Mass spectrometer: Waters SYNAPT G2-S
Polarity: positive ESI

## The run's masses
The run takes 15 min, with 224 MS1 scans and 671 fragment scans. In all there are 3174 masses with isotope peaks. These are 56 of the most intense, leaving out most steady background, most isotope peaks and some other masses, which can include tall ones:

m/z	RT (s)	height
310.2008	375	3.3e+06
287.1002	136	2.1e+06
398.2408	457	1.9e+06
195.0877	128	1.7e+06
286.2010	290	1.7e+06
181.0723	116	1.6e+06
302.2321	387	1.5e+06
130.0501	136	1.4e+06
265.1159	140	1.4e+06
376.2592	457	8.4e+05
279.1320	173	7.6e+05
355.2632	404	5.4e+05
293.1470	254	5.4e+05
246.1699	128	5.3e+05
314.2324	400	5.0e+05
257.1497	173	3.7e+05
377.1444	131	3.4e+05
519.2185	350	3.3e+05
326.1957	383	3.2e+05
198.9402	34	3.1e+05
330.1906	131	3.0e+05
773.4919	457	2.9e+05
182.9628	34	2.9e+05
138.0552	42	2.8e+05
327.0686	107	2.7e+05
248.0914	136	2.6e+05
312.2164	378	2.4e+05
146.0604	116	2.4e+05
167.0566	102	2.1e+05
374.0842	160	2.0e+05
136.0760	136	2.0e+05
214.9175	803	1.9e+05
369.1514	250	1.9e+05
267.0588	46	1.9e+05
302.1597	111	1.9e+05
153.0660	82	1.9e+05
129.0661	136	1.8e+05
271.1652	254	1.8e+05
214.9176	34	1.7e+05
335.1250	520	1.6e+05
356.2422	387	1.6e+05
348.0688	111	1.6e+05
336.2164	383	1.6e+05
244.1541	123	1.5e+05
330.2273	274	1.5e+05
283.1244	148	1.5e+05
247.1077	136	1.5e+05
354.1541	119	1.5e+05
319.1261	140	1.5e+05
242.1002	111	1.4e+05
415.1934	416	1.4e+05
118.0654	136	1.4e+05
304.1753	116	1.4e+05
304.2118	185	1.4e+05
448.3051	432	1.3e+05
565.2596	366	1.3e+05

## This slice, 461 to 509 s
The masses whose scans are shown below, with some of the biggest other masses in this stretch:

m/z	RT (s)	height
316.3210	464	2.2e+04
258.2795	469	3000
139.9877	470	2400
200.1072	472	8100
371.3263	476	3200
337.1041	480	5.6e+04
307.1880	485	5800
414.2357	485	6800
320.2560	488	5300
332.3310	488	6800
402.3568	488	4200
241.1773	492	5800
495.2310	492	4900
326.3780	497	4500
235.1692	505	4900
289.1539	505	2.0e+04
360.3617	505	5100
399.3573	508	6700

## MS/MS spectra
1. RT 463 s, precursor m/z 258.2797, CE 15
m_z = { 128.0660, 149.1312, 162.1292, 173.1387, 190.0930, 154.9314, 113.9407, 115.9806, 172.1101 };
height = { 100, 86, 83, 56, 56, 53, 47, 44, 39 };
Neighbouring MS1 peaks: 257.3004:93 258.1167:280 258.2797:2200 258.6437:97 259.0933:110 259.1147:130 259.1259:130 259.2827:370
Best ion formula, uncertain: C16H36NO+. This scan alone may not settle the call. Much of the strong signal is not assigned to this ion.

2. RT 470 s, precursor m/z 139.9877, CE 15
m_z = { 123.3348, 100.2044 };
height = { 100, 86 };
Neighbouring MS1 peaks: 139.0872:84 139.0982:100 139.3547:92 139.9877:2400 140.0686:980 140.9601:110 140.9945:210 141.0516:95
Reads as inorganic or metal-containing ion. This scan alone may not settle the call. The spectrum may be mixed.

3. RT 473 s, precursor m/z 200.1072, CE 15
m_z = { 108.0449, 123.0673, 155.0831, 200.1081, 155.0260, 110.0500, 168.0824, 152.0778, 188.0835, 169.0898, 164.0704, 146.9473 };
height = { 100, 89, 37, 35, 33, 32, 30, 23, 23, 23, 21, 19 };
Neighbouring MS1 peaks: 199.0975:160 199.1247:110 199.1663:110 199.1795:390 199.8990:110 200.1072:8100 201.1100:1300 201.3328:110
Neutral losses: CH4O to 168.0824. Fragment formulas: 168.0824 C12H10N+, 108.0449 C6H6NO+. Best ion formula, uncertain: C13H14NO+.
Structure candidates for C13H13NO [M+H]+, most likely first: 4-methoxy-N-phenylaniline, COc1ccc(Nc2ccccc2)cc1 (27%); 4-anilino-3-methylphenol, Cc1cc(O)ccc1Nc1ccccc1 (4%); other (69%)

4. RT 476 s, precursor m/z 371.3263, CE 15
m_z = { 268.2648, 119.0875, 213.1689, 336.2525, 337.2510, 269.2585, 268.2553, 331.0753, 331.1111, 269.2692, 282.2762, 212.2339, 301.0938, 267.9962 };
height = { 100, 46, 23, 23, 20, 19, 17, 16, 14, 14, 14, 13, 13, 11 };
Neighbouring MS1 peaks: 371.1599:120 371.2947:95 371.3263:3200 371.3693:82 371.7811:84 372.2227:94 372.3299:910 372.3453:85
Best ion formula, uncertain: C21H43N2O3+. This scan alone may not settle the call. Much of the strong signal is not assigned to this ion.

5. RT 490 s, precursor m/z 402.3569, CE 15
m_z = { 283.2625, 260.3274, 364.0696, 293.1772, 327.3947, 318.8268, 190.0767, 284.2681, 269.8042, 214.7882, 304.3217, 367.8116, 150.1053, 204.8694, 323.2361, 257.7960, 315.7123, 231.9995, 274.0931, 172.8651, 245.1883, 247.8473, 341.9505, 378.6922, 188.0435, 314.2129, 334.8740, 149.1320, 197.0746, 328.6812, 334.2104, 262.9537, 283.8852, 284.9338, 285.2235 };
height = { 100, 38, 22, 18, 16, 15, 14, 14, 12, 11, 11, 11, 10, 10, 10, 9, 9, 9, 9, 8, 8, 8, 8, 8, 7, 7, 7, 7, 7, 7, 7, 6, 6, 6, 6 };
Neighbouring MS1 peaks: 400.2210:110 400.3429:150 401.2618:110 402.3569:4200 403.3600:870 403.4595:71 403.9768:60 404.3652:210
Composition C23H48NO4+; not identified further. This scan alone may not settle the call.

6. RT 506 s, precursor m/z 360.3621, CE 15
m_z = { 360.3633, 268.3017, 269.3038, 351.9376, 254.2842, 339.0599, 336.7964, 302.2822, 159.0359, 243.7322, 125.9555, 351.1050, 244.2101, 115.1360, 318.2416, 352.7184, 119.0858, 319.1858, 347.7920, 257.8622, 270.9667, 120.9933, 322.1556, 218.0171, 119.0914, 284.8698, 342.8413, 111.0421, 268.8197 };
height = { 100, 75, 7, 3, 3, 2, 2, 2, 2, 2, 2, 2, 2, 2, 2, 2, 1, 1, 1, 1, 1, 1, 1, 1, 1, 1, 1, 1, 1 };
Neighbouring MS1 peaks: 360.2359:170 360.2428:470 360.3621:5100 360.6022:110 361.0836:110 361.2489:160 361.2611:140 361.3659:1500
Tentatively Cetalkonium, CCCCCCCCCCCCCCCC[N+](C)(C)Cc1ccccc1 or a related isomer (C25H46N, [M]+). Class: Benzene and substituted derivatives.

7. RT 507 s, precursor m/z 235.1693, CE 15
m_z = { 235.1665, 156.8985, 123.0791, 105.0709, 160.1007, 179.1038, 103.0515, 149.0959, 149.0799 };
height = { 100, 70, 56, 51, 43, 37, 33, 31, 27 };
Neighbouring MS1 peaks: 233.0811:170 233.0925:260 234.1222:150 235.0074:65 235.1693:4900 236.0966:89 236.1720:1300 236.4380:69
Assigned ions: 149.0959 C10H13O+, 105.0709 C8H9+. Best ion formula, uncertain: C15H23O2+.

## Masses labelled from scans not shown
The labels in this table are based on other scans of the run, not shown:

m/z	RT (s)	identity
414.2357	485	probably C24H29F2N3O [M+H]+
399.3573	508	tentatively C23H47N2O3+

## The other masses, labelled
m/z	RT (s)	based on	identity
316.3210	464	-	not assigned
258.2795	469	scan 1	tentatively C16H36NO+ (the spectrum may be mixed)
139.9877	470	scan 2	probably an inorganic or metal-containing ion
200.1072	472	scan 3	tentatively C13H14NO+
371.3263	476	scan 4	tentatively C21H43N2O3+ (the spectrum may be mixed)
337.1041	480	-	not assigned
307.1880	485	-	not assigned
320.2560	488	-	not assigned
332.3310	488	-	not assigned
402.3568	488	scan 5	probably C23H48NO4+
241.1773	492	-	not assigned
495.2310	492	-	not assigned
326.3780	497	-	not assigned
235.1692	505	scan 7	tentatively C15H23O2+
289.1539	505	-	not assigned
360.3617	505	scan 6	tentatively Cetalkonium or an isomer, C25H46N [M]+, usually a lab contaminant